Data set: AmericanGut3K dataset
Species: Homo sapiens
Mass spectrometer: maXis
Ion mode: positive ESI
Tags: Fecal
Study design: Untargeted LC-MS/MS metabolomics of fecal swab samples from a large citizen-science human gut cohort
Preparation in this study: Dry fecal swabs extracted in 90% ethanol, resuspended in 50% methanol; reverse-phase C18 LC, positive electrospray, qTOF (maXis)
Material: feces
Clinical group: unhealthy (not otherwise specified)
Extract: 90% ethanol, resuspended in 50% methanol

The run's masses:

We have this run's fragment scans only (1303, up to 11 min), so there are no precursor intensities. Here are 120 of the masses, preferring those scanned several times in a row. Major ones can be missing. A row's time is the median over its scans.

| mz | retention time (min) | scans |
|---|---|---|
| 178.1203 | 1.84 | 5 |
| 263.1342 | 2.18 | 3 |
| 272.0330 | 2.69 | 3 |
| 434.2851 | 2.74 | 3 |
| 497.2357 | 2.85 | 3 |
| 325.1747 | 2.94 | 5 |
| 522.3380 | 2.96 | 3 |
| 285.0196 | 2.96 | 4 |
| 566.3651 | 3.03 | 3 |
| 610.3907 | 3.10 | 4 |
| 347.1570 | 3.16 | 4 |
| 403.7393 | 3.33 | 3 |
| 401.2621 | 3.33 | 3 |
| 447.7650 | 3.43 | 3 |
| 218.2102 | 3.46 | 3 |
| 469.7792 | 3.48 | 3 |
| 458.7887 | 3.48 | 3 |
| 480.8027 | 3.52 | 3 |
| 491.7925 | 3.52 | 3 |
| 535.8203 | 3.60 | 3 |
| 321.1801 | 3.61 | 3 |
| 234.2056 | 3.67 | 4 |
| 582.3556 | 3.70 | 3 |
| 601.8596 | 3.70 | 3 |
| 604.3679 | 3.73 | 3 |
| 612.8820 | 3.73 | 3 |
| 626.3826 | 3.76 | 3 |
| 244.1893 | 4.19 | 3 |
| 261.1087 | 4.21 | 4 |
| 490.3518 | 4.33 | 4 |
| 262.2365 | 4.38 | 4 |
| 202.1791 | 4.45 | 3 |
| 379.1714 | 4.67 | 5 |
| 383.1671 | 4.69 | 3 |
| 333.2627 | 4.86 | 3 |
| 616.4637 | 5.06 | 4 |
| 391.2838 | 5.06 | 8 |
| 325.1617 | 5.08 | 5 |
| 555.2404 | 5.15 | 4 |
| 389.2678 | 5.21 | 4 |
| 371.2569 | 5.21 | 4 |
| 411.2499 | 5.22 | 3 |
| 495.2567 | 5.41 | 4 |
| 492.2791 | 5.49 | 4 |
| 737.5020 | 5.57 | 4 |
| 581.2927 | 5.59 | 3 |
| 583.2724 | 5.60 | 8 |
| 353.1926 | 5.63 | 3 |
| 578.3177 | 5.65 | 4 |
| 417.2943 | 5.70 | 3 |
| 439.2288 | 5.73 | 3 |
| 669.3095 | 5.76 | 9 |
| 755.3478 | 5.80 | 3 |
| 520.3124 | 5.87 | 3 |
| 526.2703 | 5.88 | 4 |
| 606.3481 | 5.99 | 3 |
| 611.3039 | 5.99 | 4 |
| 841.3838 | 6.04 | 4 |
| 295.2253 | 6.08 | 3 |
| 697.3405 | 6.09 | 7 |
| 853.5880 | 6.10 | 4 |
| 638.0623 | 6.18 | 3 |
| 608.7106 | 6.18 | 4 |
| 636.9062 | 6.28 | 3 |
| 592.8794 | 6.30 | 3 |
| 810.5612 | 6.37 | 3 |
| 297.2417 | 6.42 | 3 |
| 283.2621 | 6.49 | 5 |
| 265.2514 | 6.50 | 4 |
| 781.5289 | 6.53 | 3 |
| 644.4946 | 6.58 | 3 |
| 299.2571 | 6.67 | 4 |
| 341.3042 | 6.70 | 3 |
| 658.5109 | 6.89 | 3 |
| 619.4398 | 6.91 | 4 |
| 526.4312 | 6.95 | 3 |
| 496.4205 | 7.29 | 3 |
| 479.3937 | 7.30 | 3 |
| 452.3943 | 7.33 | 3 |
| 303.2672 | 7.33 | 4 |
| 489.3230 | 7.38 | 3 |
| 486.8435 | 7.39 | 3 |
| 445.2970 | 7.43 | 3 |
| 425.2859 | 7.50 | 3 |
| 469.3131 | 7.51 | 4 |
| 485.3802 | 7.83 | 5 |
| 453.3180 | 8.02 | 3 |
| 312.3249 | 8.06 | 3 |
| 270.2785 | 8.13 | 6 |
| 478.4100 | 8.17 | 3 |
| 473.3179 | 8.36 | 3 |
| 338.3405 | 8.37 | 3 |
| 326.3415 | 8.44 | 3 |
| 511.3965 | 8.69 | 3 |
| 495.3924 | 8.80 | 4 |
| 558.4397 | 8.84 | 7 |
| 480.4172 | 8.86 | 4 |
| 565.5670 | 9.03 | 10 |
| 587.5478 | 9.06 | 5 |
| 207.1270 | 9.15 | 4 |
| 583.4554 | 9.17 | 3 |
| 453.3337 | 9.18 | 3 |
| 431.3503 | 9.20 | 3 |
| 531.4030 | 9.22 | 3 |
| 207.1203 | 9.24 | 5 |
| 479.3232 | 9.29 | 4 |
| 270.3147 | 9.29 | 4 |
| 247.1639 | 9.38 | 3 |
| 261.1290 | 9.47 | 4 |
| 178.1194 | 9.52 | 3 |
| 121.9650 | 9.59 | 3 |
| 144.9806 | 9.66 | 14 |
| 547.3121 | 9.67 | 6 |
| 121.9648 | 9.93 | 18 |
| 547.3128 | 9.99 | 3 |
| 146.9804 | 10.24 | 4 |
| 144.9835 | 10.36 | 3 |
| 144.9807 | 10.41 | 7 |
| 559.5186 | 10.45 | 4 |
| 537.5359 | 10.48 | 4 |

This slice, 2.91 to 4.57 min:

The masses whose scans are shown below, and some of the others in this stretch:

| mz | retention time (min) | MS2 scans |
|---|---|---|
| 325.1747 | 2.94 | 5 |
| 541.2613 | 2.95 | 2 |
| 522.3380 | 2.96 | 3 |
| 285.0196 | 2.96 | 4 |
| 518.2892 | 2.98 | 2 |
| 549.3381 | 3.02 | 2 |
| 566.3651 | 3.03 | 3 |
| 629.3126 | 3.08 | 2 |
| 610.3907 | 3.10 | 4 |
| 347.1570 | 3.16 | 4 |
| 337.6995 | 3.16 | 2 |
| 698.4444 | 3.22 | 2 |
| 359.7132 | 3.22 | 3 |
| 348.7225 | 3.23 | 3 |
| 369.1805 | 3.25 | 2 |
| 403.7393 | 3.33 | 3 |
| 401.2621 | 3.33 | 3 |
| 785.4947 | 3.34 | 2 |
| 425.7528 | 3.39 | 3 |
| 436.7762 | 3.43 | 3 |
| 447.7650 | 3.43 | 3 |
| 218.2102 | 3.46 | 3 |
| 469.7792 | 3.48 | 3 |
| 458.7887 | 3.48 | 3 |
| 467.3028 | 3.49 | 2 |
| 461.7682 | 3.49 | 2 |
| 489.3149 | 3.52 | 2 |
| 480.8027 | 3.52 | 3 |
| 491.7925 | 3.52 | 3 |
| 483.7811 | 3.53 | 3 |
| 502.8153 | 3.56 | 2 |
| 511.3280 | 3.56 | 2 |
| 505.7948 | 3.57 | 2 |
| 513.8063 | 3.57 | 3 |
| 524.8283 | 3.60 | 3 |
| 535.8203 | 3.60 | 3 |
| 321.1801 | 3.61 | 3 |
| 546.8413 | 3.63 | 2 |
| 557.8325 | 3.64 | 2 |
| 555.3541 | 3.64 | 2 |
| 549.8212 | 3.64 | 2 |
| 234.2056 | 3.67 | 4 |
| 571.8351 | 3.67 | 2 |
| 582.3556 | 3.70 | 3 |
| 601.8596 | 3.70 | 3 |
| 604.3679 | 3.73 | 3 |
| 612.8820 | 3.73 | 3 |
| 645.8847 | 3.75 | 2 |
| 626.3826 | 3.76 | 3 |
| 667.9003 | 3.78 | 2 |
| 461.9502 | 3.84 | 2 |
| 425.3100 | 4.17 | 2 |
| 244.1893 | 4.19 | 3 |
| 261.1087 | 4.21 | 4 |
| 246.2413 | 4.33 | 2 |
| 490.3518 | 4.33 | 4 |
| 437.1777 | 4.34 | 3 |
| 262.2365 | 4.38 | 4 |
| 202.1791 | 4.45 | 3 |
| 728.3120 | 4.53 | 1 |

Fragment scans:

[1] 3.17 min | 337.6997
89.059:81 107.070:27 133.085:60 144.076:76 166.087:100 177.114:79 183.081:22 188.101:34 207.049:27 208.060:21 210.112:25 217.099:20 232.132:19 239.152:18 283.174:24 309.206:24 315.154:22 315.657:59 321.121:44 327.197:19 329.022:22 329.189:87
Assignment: Fragments with one fitting formula: 107.070 C4H11O3+, 89.059 C4H9O2+. No confident formula. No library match.

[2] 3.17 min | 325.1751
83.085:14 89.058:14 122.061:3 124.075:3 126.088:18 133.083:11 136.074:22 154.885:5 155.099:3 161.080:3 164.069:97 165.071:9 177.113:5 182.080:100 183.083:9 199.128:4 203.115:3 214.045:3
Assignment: Tentative composition C16H25N2O5+. Another ion of the same compound would help confirm this. (p = 0.52).
Fragment ions:
- 83.085: C6H11+
- 164.069: C9H10NO2+
- 177.113: C8H17O4+
- 182.080: C9H12NO3+

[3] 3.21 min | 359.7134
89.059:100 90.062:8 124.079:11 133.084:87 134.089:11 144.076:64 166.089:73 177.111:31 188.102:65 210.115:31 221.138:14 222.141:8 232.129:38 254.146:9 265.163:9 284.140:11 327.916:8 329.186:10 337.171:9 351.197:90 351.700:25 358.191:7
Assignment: Fragments with one fitting formula: 144.076 C5H10N3O2+, 89.059 C4H9O2+. No confident formula. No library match.

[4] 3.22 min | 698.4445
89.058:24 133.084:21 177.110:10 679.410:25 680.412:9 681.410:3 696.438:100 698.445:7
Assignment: Likely HO-PEG15-OH, OCCOCCOCCOCCOCCOCCOCCOCCOCCOCCOCCOCCOCCOCCOCCO (C30H62O16, [M+NH4]+). What was isolated is the M+2 isotope of that ion. (p = 0.71)

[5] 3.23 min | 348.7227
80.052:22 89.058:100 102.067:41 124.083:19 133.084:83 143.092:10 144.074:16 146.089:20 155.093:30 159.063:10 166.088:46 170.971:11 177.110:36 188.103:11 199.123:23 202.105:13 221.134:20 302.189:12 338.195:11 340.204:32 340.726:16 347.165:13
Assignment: Fragments with one fitting formula: 143.092 C5H11N4O+. No confident formula. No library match.

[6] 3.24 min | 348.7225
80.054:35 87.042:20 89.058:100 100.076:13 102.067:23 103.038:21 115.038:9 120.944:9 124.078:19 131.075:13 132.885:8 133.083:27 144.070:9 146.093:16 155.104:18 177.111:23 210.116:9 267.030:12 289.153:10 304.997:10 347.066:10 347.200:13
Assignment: Fragments with one fitting formula: 103.038 C4H7O3+, 100.076 C5H10NO+. No confident formula. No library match.

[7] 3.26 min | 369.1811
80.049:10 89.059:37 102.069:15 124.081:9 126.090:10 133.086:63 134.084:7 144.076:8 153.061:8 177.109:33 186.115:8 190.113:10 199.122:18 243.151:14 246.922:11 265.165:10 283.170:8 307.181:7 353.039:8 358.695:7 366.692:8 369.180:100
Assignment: Tentative composition C21H25N2O4+. (p = 0.60).
Fragment ions:
- 80.049: C5H6N+
- 126.090: C7H12NO+
- 134.084: C8H10N2+•
- 186.115: C12H14N2+•
- 199.122: C13H15N2+
- 283.170: C19H23O2+ loss of C2H2N2O2
- 307.181: C20H23N2O+ loss of CH2O3
- 369.180: C21H25N2O4+ precursor

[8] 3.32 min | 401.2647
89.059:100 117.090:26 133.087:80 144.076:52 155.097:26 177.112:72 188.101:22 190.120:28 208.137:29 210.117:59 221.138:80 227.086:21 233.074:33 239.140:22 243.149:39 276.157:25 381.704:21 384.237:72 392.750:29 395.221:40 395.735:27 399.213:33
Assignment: Tentative composition C20H37N2O6+. A better scan would help confirm this.

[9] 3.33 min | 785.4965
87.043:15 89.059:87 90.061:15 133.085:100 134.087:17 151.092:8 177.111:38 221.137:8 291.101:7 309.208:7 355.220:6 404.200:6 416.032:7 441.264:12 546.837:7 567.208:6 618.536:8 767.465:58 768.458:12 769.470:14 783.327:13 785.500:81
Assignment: Fragments with one fitting formula: 89.059 C4H9O2+, 87.043 C4H7O2+. No confident formula. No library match.

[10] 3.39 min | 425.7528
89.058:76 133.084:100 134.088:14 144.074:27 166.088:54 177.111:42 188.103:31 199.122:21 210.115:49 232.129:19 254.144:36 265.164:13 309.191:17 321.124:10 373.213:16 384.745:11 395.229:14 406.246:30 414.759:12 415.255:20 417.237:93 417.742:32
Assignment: No confident formula. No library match.

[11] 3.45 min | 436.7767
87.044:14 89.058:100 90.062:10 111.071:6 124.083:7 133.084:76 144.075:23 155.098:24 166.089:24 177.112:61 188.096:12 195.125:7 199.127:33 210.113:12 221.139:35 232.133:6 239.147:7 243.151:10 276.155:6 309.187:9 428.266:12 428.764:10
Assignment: Fragments with one fitting formula: 87.044 C4H7O2+. No confident formula. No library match.

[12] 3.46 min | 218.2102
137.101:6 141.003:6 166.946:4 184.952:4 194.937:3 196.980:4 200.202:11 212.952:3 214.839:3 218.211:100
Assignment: Tentative composition C12H28NO2+. A better scan would help confirm this.

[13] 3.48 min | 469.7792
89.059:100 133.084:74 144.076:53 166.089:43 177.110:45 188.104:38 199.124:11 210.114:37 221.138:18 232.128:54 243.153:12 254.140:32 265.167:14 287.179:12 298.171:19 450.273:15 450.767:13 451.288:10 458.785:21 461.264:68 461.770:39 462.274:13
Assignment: Fragments with one fitting formula: 144.076 C5H10N3O2+, 89.059 C4H9O2+. No confident formula. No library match.

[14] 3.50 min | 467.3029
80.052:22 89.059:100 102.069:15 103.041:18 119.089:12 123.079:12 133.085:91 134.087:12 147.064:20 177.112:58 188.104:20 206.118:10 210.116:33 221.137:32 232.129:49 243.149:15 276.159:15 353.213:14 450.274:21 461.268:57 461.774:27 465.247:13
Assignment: Tentative composition C26H43O7+. A better scan would help confirm this. (p = 0.71).
Fragment ions:
- 147.064: C6H11O4+

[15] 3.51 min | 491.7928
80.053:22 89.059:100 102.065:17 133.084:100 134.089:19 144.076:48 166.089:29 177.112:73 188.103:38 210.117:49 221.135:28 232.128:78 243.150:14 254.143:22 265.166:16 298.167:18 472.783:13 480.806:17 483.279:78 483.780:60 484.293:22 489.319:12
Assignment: Fragments with one fitting formula: 144.076 C5H10N3O2+, 102.065 C3H8N3O+, 89.059 C4H9O2+. No confident formula. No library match.

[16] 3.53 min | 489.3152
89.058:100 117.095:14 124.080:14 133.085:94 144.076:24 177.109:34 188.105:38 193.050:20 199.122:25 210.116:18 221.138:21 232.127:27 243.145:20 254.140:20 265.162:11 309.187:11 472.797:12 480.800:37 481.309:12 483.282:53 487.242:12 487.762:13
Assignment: Fragments with one fitting formula: 144.076 C5H10N3O2+. No confident formula. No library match.

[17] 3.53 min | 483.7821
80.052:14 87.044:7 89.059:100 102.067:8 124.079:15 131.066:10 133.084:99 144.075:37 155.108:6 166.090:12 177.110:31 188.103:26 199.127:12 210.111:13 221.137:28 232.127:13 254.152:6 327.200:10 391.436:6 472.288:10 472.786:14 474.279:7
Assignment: Fragments with one fitting formula: 89.059 C4H9O2+, 87.044 C4H7O2+. No confident formula. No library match.

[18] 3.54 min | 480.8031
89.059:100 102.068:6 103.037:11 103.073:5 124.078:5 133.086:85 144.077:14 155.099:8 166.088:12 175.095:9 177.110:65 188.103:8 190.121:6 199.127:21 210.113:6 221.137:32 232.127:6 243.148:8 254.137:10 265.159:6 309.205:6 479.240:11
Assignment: Fragments with one fitting formula: 133.086 C6H13O3+, 89.059 C4H9O2+. No confident formula. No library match.

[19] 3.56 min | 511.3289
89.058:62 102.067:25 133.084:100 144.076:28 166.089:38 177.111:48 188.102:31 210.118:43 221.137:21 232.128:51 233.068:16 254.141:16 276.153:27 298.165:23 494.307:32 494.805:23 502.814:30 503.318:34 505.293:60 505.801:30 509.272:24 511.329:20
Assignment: Tentative composition C28H47O8+. A better scan would help confirm this. Much of the strong signal is not assigned to this ion.

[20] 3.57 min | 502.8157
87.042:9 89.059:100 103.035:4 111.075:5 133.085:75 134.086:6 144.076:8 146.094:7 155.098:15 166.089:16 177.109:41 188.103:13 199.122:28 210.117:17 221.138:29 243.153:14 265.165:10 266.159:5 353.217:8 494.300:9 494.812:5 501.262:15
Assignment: Fragments with one fitting formula: 144.076 C5H10N3O2+, 89.059 C4H9O2+. No confident formula. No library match.

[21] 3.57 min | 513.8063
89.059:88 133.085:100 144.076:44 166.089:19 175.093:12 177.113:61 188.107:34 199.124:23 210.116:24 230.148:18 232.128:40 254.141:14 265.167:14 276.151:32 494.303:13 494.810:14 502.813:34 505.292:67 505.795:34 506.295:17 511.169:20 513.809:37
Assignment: Fragments with one fitting formula: 144.076 C5H10N3O2+, 89.059 C4H9O2+. No confident formula. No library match.

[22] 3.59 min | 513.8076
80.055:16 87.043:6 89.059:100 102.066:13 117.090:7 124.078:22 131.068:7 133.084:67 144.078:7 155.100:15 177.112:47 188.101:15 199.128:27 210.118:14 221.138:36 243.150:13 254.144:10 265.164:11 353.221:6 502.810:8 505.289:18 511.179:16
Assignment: Fragments with one fitting formula: 89.059 C4H9O2+, 87.043 C4H7O2+. No confident formula. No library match.

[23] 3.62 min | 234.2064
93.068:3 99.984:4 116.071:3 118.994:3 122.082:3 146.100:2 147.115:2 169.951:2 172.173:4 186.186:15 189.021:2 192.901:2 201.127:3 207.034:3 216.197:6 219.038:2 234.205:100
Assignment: Ion formula C12H28NO3+; adduct and structure open. A better scan would help confirm this.

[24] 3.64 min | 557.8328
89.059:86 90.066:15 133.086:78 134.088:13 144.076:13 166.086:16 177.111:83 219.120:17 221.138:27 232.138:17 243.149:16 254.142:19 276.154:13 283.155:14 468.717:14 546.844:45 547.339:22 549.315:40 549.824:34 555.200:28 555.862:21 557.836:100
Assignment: Fragments with one fitting formula: 144.076 C5H10N3O2+, 89.059 C4H9O2+. No confident formula. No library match.

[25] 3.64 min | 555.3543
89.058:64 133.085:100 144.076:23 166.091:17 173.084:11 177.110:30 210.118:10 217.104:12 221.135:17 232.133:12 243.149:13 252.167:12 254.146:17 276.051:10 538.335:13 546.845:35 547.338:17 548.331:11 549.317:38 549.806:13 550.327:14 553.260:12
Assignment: Tentative composition C30H51O9+. A better scan would help confirm this. Much of the strong signal is not assigned to this ion.

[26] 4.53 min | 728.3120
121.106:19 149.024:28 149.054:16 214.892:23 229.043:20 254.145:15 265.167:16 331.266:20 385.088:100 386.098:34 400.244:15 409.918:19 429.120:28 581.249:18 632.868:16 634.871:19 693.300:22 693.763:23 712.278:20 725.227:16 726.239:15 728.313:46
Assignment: Tentative composition C34H50NO16+. Another ion of the same compound would help confirm this.

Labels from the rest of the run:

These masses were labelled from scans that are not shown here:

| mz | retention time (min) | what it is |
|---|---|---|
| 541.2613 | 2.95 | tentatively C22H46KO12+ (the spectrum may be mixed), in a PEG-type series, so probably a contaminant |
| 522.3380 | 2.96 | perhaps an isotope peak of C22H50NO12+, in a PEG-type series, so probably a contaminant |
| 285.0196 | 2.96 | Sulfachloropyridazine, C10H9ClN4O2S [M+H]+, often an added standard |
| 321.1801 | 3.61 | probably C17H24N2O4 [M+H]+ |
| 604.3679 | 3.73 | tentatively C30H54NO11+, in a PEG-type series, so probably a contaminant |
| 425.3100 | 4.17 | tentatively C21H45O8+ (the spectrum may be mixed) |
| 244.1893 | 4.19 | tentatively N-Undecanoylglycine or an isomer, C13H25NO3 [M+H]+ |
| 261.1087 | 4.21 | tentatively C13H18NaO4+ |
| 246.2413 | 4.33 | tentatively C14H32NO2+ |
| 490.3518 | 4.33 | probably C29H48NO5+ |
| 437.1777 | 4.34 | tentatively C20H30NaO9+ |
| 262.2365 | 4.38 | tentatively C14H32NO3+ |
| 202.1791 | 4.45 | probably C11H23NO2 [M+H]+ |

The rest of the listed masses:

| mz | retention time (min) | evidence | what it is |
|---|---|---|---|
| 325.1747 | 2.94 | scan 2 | tentatively C16H25N2O5+ |
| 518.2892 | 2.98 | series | likely an ethoxylated polymer, one of a series 44.026 Da apart in neutral mass |
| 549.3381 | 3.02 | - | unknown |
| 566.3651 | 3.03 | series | likely an ethoxylated polymer, one of a series 44.026 Da apart in neutral mass |
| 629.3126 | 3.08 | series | likely an ethoxylated polymer, one of a series 44.026 Da apart in neutral mass |
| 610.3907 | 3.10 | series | likely an ethoxylated polymer, one of a series 44.026 Da apart in neutral mass |
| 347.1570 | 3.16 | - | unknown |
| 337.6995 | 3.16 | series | likely an ethoxylated polymer, one of a series 44.026 Da apart in neutral mass |
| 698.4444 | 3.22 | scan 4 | perhaps an isotope peak of C30H66NO16+, in a PEG-type series, so probably a contaminant |
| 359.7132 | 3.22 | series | likely an ethoxylated polymer, one of a series 44.026 Da apart in neutral mass |
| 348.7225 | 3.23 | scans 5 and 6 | unknown |
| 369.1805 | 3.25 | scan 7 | tentatively C21H25N2O4+ |
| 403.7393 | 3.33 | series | likely an ethoxylated polymer, one of a series 44.026 Da apart in neutral mass |
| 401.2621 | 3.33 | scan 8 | tentatively C20H37N2O6+ |
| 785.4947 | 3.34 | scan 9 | unknown |
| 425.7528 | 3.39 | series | likely an ethoxylated polymer, one of a series 44.026 Da apart in neutral mass |
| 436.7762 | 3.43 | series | likely an ethoxylated polymer, one of a series 44.026 Da apart in neutral mass |
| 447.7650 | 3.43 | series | likely an ethoxylated polymer, one of a series 44.026 Da apart in neutral mass |
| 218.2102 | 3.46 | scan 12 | tentatively C12H28NO2+ |
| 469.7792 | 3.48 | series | likely an ethoxylated polymer, one of a series 44.026 Da apart in neutral mass |
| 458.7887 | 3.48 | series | likely an ethoxylated polymer, one of a series 44.026 Da apart in neutral mass |
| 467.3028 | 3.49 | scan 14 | tentatively C26H43O7+, in a PEG-type series, so probably a contaminant |
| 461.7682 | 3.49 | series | likely an ethoxylated polymer, one of a series 44.026 Da apart in neutral mass |
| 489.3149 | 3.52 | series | likely an ethoxylated polymer, one of a series 44.026 Da apart in neutral mass |
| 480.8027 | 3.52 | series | likely an ethoxylated polymer, one of a series 44.026 Da apart in neutral mass |
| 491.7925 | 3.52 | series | likely an ethoxylated polymer, one of a series 44.026 Da apart in neutral mass |
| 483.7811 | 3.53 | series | likely an ethoxylated polymer, one of a series 44.026 Da apart in neutral mass |
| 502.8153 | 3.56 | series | likely an ethoxylated polymer, one of a series 44.026 Da apart in neutral mass |
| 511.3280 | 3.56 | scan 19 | tentatively C28H47O8+ (the spectrum may be mixed), in a PEG-type series, so probably a contaminant |
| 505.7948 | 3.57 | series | likely an ethoxylated polymer, one of a series 44.026 Da apart in neutral mass |
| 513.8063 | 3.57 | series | likely an ethoxylated polymer, one of a series 44.026 Da apart in neutral mass |
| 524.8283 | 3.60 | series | likely an ethoxylated polymer, one of a series 44.026 Da apart in neutral mass |
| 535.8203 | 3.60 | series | likely an ethoxylated polymer, one of a series 44.026 Da apart in neutral mass |
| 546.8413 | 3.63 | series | likely an ethoxylated polymer, one of a series 44.026 Da apart in neutral mass |
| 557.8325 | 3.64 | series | likely an ethoxylated polymer, one of a series 44.026 Da apart in neutral mass |
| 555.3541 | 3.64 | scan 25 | tentatively C30H51O9+ (the spectrum may be mixed), in a PEG-type series, so probably a contaminant |
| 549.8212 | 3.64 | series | likely an ethoxylated polymer, one of a series 44.026 Da apart in neutral mass |
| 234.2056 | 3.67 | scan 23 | probably C12H28NO3+ |
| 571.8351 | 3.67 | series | likely an ethoxylated polymer, one of a series 44.026 Da apart in neutral mass |
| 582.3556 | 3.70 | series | likely an ethoxylated polymer, one of a series 44.026 Da apart in neutral mass |
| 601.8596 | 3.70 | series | likely an ethoxylated polymer, one of a series 44.026 Da apart in neutral mass |
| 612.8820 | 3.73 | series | likely an ethoxylated polymer, one of a series 44.026 Da apart in neutral mass |
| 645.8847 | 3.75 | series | likely an ethoxylated polymer, one of a series 44.026 Da apart in neutral mass |
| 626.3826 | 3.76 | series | likely an ethoxylated polymer, one of a series 44.026 Da apart in neutral mass |
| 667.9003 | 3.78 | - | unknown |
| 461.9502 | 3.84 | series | likely an ethoxylated polymer, one of a series 44.026 Da apart in neutral mass |
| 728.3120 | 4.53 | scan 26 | tentatively C34H50NO16+ |